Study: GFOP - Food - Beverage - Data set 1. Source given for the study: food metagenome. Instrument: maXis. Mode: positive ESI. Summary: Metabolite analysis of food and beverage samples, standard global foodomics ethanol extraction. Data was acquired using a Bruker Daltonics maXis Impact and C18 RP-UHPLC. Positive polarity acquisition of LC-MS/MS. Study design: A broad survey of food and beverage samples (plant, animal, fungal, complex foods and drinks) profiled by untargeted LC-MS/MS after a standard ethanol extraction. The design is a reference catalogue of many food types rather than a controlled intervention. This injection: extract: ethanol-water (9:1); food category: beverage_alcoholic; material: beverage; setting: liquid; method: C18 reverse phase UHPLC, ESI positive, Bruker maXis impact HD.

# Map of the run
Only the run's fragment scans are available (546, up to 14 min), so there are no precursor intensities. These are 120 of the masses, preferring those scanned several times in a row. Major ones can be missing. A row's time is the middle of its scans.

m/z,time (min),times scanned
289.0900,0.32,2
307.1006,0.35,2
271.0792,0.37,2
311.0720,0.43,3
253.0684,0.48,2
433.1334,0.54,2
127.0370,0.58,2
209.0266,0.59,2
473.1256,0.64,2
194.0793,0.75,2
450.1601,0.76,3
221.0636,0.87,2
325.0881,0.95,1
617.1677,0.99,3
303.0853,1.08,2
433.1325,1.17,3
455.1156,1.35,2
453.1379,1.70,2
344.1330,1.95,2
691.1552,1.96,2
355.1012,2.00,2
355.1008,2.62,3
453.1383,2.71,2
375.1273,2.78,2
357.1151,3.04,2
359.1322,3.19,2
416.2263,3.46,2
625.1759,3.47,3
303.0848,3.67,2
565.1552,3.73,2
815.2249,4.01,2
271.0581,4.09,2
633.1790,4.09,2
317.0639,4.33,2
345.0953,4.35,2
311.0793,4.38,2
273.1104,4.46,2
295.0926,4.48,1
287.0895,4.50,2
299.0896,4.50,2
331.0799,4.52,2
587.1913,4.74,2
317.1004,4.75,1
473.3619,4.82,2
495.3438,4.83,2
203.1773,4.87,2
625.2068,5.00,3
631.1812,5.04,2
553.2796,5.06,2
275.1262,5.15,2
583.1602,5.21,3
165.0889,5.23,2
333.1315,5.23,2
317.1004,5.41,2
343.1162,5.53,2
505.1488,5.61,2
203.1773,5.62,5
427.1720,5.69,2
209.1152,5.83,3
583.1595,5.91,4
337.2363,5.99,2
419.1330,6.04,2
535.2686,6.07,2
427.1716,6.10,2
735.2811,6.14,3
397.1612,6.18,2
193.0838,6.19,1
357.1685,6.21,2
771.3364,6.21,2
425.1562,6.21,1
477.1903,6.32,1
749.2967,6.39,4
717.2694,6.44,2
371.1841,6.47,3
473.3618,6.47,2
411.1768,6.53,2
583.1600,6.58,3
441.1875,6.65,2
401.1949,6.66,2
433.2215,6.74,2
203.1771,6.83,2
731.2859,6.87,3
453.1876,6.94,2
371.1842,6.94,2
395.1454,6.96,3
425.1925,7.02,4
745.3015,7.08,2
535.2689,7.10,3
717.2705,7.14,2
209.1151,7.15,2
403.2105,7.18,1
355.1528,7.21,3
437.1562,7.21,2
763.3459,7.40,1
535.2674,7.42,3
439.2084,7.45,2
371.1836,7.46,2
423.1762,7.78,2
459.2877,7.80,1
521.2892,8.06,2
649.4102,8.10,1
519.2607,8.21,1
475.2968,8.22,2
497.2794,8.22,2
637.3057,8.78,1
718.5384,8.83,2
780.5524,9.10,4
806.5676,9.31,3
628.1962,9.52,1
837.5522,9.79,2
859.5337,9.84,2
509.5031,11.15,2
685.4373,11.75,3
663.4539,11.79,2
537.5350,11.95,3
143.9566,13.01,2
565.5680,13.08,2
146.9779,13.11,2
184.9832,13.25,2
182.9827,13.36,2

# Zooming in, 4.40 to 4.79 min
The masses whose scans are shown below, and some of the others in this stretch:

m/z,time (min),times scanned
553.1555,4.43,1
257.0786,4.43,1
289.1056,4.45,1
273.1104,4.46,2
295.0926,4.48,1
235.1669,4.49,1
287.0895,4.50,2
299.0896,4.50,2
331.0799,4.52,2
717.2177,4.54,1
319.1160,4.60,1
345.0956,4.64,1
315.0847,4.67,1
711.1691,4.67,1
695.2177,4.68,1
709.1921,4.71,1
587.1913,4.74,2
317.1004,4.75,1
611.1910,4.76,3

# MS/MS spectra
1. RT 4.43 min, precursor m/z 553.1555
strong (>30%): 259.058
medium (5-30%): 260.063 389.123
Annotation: Ion formula probably C25H29O14+.
Peak formulas, by exact mass:
259.058 = C14H11O5+

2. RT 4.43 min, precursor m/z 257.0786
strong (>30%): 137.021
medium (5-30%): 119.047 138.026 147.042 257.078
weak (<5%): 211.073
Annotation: Likely isoliquiritigenin, O=C(C=Cc1ccc(O)cc1)c1ccc(O)cc1O or a close isomer (C15H12O4, [M+H]+). Likely class: Linear 1,3-diarylpropanoids.
Peak formulas, by exact mass:
119.047 = C8H7O+ (C7H6O3 lost)
137.021 = C7H5O3+ (C8H8O lost)
147.042 = C9H7O2+ (C6H6O2 lost)
211.073 = C14H11O2+ (CH2O2 lost)
257.078 = C15H13O4+ precursor
Structure candidates for C15H12O4 [M+H]+, most likely first:
isoliquiritigenin, O=C(C=Cc1ccc(O)cc1)c1ccc(O)cc1O: 21%
Liquiritigenin, O=C1CC(c2ccc(O)cc2)Oc2cc(O)ccc21: 12%
something else: 67%

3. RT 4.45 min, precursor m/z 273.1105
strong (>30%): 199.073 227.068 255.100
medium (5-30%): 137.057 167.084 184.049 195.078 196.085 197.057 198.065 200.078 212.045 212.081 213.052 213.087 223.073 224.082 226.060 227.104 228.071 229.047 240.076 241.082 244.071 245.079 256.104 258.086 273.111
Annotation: Ion formula C16H17O4+; adduct and structure open.
Peak formulas, by exact mass:
137.057 = C8H9O2+ (C8H8O2 lost)
167.084 = C13H11+ (C3H6O4 lost)
195.078 = C14H11O+ (C2H6O3 lost)
197.057 = C13H9O2+ (C3H8O2 lost)
199.073 = C13H11O2+ (C3H6O2 lost)
213.052 = C13H9O3+ (C3H8O lost)
223.073 = C15H11O2+
227.068 = C14H11O3+ (C2H6O lost)
227.104 = C15H15O2+ (CH2O2 lost)
229.047 = C13H9O4+ (C3H8 lost)
241.082 = C15H13O3+ (CH4O lost)
245.079 = C14H13O4+ (C2H4 lost)
255.100 = C16H15O3+ (H2O lost)
273.111 = C16H17O4+ precursor

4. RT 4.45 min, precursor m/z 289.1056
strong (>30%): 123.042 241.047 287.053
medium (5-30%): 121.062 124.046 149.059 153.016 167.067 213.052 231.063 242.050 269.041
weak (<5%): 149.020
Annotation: C16H17O5+; most likely C16H16O5 as [M+H]+. No structure assigned.
Peak formulas, by exact mass:
123.042 = C7H7O2+ (C9H10O3 lost)
149.059 = C9H9O2+ (C7H8O3 lost)
153.016 = C7H5O4+ (C9H12O lost)
167.067 = C9H11O3+ (C7H6O2 lost)
213.052 = C13H9O3+ (C3H8O2 lost)
231.063 = C13H11O4+ (C3H6O lost)
241.047 = C14H9O4+

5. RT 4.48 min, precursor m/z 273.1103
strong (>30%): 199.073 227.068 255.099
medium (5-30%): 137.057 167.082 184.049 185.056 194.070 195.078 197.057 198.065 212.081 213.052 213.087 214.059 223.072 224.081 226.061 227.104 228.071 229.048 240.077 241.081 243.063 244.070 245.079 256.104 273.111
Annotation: Ion formula C16H17O4+; adduct and structure open.
Peak formulas, by exact mass:
137.057 = C8H9O2+ (C8H8O2 lost)
167.082 = C13H11+ (C3H6O4 lost)
185.056 = C12H9O2+ (C4H8O2 lost)
195.078 = C14H11O+ (C2H6O3 lost)
197.057 = C13H9O2+ (C3H8O2 lost)
199.073 = C13H11O2+ (C3H6O2 lost)
213.052 = C13H9O3+ (C3H8O lost)
213.087 = C14H13O2+ (C2H4O2 lost)
223.072 = C15H11O2+
227.068 = C14H11O3+ (C2H6O lost)
227.104 = C15H15O2+ (CH2O2 lost)
229.048 = C13H9O4+ (C3H8 lost)
241.081 = C15H13O3+ (CH4O lost)
243.063 = C14H11O4+ (C2H6 lost)
245.079 = C14H13O4+ (C2H4 lost)
255.099 = C16H15O3+ (H2O lost)
273.111 = C16H17O4+ precursor

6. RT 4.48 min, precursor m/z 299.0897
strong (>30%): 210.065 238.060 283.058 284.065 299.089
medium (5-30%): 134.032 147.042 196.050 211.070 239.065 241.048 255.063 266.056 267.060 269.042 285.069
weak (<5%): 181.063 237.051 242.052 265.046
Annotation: C17H15O5+; most likely C17H14O5 as [M+H]+. No structure assigned.
Peak formulas, by exact mass:
147.042 = C9H7O2+ (C8H8O3 lost)
181.063 = C13H9O+ (C4H6O4 lost)
237.051 = C15H9O3+ (C2H6O2 lost)
241.048 = C14H9O4+ (C3H6O lost)
255.063 = C15H11O4+ (C2H4O lost)
265.046 = C16H9O4+
269.042 = C15H9O5+ (C2H6 lost)
283.058 = C16H11O5+ (CH4 lost)
299.089 = C17H15O5+ precursor

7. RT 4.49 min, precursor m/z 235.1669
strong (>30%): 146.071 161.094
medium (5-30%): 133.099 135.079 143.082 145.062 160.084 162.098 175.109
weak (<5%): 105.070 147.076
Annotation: Ion formula probably C15H23O2+.
Peak formulas, by exact mass:
105.070 = C8H9+ (C7H14O2 lost)
133.099 = C10H13+ (C5H10O2 lost)
135.079 = C9H11O+ (C6H12O lost)
161.094 = C11H13O+ (C4H10O lost)
175.109 = C12H15O+ (C3H8O lost)

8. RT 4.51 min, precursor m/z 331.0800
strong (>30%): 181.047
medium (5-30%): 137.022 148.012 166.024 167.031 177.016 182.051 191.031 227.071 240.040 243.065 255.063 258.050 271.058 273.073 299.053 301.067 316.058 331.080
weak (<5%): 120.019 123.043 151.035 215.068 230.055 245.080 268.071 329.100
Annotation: Ion formula C17H15O7+; adduct and structure open.
Peak formulas, by exact mass:
123.043 = C7H7O2+
137.022 = C7H5O3+ (C10H10O4 lost)
167.031 = C8H7O4+ (C9H8O3 lost)
177.016 = C9H5O4+ (C8H10O3 lost)
181.047 = C9H9O4+ (C8H6O3 lost)
191.031 = C10H7O4+ (C7H8O3 lost)
215.068 = C13H11O3+ (C4H4O4 lost)
245.080 = C14H13O4+ (C3H2O3 lost)
255.063 = C15H11O4+ (C2H4O3 lost)
271.058 = C15H11O5+ (C2H4O2 lost)
273.073 = C15H13O5+ (C2H2O2 lost)
299.053 = C16H11O6+ (CH4O lost)
301.067 = C16H13O6+ (CH2O lost)
331.080 = C17H15O7+ precursor

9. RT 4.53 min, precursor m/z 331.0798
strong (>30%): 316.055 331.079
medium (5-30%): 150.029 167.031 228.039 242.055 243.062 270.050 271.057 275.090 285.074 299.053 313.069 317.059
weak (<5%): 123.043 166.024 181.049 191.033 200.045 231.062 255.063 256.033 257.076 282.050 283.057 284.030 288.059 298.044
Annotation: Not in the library, but it fragments like Koparin (COc1ccc(-c2coc3cc(O)ccc3c2=O)c(O)c1O) offset by +30.0106 = +CH2O. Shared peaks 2, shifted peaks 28. Likely C17H14O7, observed as [M+H]+. Treat the relationship as a lead only.
Peak formulas, by exact mass:
167.031 = C8H7O4+ (C9H8O3 lost)
191.033 = C10H7O4+ (C7H8O3 lost)
231.062 = C13H11O4+ (C4H4O3 lost)
243.062 = C14H11O4+ (C3H4O3 lost)
255.063 = C15H11O4+ (C2H4O3 lost)
257.076 = C15H13O4+ (C2H2O3 lost)
271.057 = C15H11O5+ (C2H4O2 lost)
275.090 = C15H15O5+ (C2O2 lost)
283.057 = C16H11O5+ (CH4O2 lost)
285.074 = C16H13O5+ (CH2O2 lost)
299.053 = C16H11O6+ (CH4O lost)
313.069 = C17H13O6+ (H2O lost)
331.079 = C17H15O7+ precursor

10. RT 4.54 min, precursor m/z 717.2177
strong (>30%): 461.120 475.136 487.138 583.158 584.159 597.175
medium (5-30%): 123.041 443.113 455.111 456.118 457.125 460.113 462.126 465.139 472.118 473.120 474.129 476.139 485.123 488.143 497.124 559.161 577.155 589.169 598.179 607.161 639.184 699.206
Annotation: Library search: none. Candidate ion formulas, none certain: C26H41N2O21+ 0.08.

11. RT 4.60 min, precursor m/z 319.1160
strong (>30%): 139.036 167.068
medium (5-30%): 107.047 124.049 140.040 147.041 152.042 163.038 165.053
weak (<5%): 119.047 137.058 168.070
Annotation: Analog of Duartin (-) (COc1ccc(C2COc3c(ccc(O)c3OC)C2)c(OC)c1O); mass difference -14.0157, -CH2. 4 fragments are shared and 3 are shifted. That gives C17H18O6 ([M+H]+). Treat the relationship as a lead only.
Peak formulas, by exact mass:
107.047 = C7H7O+
139.036 = C7H7O3+ (C10H12O3 lost)
147.041 = C9H7O2+ (C8H12O4 lost)
165.053 = C9H9O3+ (C8H10O3 lost)
167.068 = C9H11O3+ (C8H8O3 lost)

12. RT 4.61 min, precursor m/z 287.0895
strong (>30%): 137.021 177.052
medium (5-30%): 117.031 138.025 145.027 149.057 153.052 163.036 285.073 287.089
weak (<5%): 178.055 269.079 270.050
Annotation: Formula C16H14O5, ion [M+H]+. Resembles Homobutein (O=C(C=Cc1ccc(O)c(OC)c1)c1ccc(O)cc1O) but not peak for peak; possibly an isomer. Belongs to Linear 1,3-diarylpropanoids.
Peak formulas, by exact mass:
117.031 = C8H5O+ (C8H10O4 lost)
137.021 = C7H5O3+ (C9H10O2 lost)
145.027 = C9H5O2+ (C7H10O3 lost)
149.057 = C9H9O2+ (C7H6O3 lost)
163.036 = C9H7O3+ (C7H8O2 lost)
177.052 = C10H9O3+ (C6H6O2 lost)
269.079 = C16H13O4+ (H2O lost)
287.089 = C16H15O5+ precursor

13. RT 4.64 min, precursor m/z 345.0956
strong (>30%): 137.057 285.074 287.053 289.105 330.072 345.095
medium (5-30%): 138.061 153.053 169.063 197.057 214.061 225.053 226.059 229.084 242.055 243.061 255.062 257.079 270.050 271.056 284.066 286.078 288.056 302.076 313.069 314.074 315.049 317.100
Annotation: C18H17O7+; most likely C18H16O7 as [M+H]+. No structure assigned.
Peak formulas, by exact mass:
137.057 = C8H9O2+
153.053 = C8H9O3+ (C10H8O4 lost)
169.063 = C12H9O+ (C6H8O6 lost)
197.057 = C13H9O2+ (C5H8O5 lost)
225.053 = C14H9O3+ (C4H8O4 lost)
229.084 = C14H13O3+ (C4H4O4 lost)
255.062 = C15H11O4+ (C3H6O3 lost)
257.079 = C15H13O4+ (C3H4O3 lost)
285.074 = C16H13O5+ (C2H4O2 lost)
287.053 = C15H11O6+ (C3H6O lost)
289.105 = C16H17O5+ (C2O2 lost)
313.069 = C17H13O6+ (CH4O lost)
315.049 = C16H11O7+ (C2H6 lost)
317.100 = C17H17O6+ (CO lost)
345.095 = C18H17O7+ precursor

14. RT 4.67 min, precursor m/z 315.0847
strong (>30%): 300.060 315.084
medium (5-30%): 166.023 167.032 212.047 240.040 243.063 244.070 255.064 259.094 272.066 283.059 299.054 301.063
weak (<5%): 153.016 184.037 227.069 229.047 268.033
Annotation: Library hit: Odoratin; C17H14O6; [M+H]+; c1(OC)cc2c(=O)c(-c3ccc(OC)c(O)c3)coc2cc1O. Compound class: Phenylpropanoids and polyketides / Isoflavonoids.
Peak formulas, by exact mass:
167.032 = C8H7O4+ (C9H8O2 lost)
227.069 = C14H11O3+ (C3H4O3 lost)
229.047 = C13H9O4+ (C4H6O2 lost)
243.063 = C14H11O4+ (C3H4O2 lost)
255.064 = C15H11O4+ (C2H4O2 lost)
259.094 = C15H15O4+ (C2O2 lost)
283.059 = C16H11O5+ (CH4O lost)
299.054 = C16H11O6+ (CH4 lost)
315.084 = C17H15O6+ precursor

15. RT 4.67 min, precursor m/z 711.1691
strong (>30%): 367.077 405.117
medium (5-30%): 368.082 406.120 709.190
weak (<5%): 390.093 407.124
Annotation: Elutes with scan 13, and the two masses fit one molecule, C18H16O7, as [M+H]+ there and [2M+Na]+ here. From this scan alone: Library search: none. Candidate ion formulas, none certain: C38H31O14+ 0.15.

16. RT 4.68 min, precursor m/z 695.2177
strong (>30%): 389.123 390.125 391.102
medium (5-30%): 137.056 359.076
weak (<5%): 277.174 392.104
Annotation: Ion formula probably C32H39O17+.
Peak formulas, by exact mass:
359.076 = C11H19O13+
389.123 = C13H25O13+
391.102 = C12H23O14+
Structure candidates for C32H38O17 [M+H]+, most likely first:
COc1ccc(-c2oc3cc(OC)c(OC)c(OC)c3c(=O)c2OC2OC(COC(=O)CC(C)(O)CC(=O)O)C(O)C(O)C2O)cc1OC: 7%
COc1ccc(-c2oc3c(OC)c(OC)c(OC)c(OC)c3c(=O)c2OC2OC(COC(=O)CC(C)(O)CC(=O)O)C(O)C(O)C2O)cc1: 3%
something else: 90%

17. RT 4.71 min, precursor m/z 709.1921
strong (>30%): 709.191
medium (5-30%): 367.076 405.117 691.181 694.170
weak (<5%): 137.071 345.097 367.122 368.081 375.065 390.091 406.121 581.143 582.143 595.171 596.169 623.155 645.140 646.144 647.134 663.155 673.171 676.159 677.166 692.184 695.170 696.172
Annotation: Ion formula probably C30H38NaO18+. A better scan would help confirm this.
Peak formulas, by exact mass:
345.097 = C11H21O12+
367.122 = C14H23O11+
677.166 = C29H34NaO17+ (CH4O lost)
691.181 = C30H36NaO17+ (H2O lost)
695.170 = C29H36NaO18+ (CH2 lost)
709.191 = C30H38NaO18+ precursor

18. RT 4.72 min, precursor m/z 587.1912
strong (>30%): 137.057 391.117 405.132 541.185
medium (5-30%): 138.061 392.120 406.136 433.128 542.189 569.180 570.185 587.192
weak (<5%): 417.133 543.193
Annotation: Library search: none. Candidate ion formulas, none certain: C21H35N2O17+ 0.41. Mass differences fit H2O to 569.180.

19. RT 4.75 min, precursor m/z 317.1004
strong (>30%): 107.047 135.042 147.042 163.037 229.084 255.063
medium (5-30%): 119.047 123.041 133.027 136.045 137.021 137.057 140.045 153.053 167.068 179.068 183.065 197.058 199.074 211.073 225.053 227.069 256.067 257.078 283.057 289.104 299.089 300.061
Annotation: C17H17O6+; most likely C17H16O6 as [M+H]+. No structure assigned.
Peak formulas, by exact mass:
107.047 = C7H7O+
119.047 = C8H7O+ (C9H10O5 lost)
123.041 = C7H7O2+ (C10H10O4 lost)
133.027 = C8H5O2+ (C9H12O4 lost)
135.042 = C8H7O2+ (C9H10O4 lost)
137.021 = C7H5O3+ (C10H12O3 lost)
137.057 = C8H9O2+ (C9H8O4 lost)
147.042 = C9H7O2+ (C8H10O4 lost)
153.053 = C8H9O3+ (C9H8O3 lost)
163.037 = C9H7O3+ (C8H10O3 lost)
167.068 = C9H11O3+ (C8H6O3 lost)
179.068 = C10H11O3+ (C7H6O3 lost)
197.058 = C13H9O2+ (C4H8O4 lost)
199.074 = C13H11O2+ (C4H6O4 lost)
211.073 = C14H11O2+ (C3H6O4 lost)
225.053 = C14H9O3+ (C3H8O3 lost)
227.069 = C14H11O3+ (C3H6O3 lost)
229.084 = C14H13O3+ (C3H4O3 lost)
255.063 = C15H11O4+ (C2H6O2 lost)
257.078 = C15H13O4+ (C2H4O2 lost)
283.057 = C16H11O5+
289.104 = C16H17O5+ (CO lost)
299.089 = C17H15O5+ (H2O lost)
Structure candidates for C17H16O6 [M+H]+, most likely first:
COc1cc(C2COc3cc(O)ccc3C2=O)cc(OC)c1O: 10%
violanone, COc1ccc(C2COc3cc(O)ccc3C2=O)c(OC)c1O: 9%
COc1cc(C2COc3cc(O)ccc3C2=O)cc(O)c1OC (in silico): 8%
something else: 73%

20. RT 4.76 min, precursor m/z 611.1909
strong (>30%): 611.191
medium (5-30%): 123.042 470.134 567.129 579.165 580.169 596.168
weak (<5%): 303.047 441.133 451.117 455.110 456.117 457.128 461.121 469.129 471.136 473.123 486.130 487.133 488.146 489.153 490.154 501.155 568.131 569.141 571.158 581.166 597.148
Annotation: Ion formula probably C28H35O15+. A better scan would help confirm this.
Peak formulas, by exact mass:
123.042 = C7H7O2+
303.047 = C15H11O7+
441.133 = C20H25O11+ (C8H10O4 lost)
451.117 = C21H23O11+ (C7H12O4 lost)
455.110 = C20H23O12+ (C8H12O3 lost)
457.128 = C20H25O12+ (C8H10O3 lost)
469.129 = C21H25O12+ (C7H10O3 lost)
473.123 = C20H25O13+ (C8H10O2 lost)
489.153 = C21H29O13+ (C7H6O2 lost)
501.155 = C22H29O13+ (C6H6O2 lost)
567.129 = C25H27O15+ (C3H8 lost)
569.141 = C25H29O15+ (C3H6 lost)
571.158 = C25H31O15+ (C3H4 lost)
579.165 = C27H31O14+ (CH4O lost)
611.191 = C28H35O15+ precursor
Structure candidates for C28H34O15 [M+H]+, most likely first:
Hesperidin, COc1ccc(C2CC(=O)c3c(O)cc(OC4OC(COC5OC(C)C(O)C(O)C5O)C(O)C(O)C4O)cc3O2)cc1O: 28%
Neohesperidin, COc1ccc(C2CC(=O)c3c(O)cc(OC4OC(CO)C(O)C(O)C4OC4OC(C)C(O)C(O)C4O)cc3O2)cc1O: 8%
something else: 64%

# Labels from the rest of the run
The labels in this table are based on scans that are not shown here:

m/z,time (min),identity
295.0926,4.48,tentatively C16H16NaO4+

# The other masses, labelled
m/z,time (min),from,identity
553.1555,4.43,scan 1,tentatively C25H29O14+
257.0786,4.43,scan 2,"likely isoliquiritigenin or an isomer, C15H12O4 [M+H]+"
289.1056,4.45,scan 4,probably C16H16O5 [M+H]+
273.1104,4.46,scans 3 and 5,C16H17O4+
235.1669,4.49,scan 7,tentatively C15H23O2+
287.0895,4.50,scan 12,"tentatively Homobutein or an isomer, C16H14O5 [M+H]+"
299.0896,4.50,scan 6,probably C17H14O5 [M+H]+
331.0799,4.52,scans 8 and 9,probably C17H14O7 [M+H]+
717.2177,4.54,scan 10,unknown
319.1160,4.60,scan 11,probably C17H18O6 [M+H]+
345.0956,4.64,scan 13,probably C18H16O7 [M+H]+
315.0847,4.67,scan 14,"putatively Odoratin, C17H14O6 [M+H]+"
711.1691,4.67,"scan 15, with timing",probably [2M+Na]+ of the molecule that gives 345.0956 (C18H16O7)
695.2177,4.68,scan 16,tentatively C32H39O17+
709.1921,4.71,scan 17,tentatively C30H38NaO18+
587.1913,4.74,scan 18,unknown
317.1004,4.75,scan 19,probably C17H16O6 [M+H]+
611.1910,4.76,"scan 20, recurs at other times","tentatively C28H35O15+ (perhaps background, or a peak's tail)"

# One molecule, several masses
- At 4.64 min, 2 masses probably come from one molecule, C18H16O7: 345.0956 [M+H]+ and 711.1691 [2M+Na]+.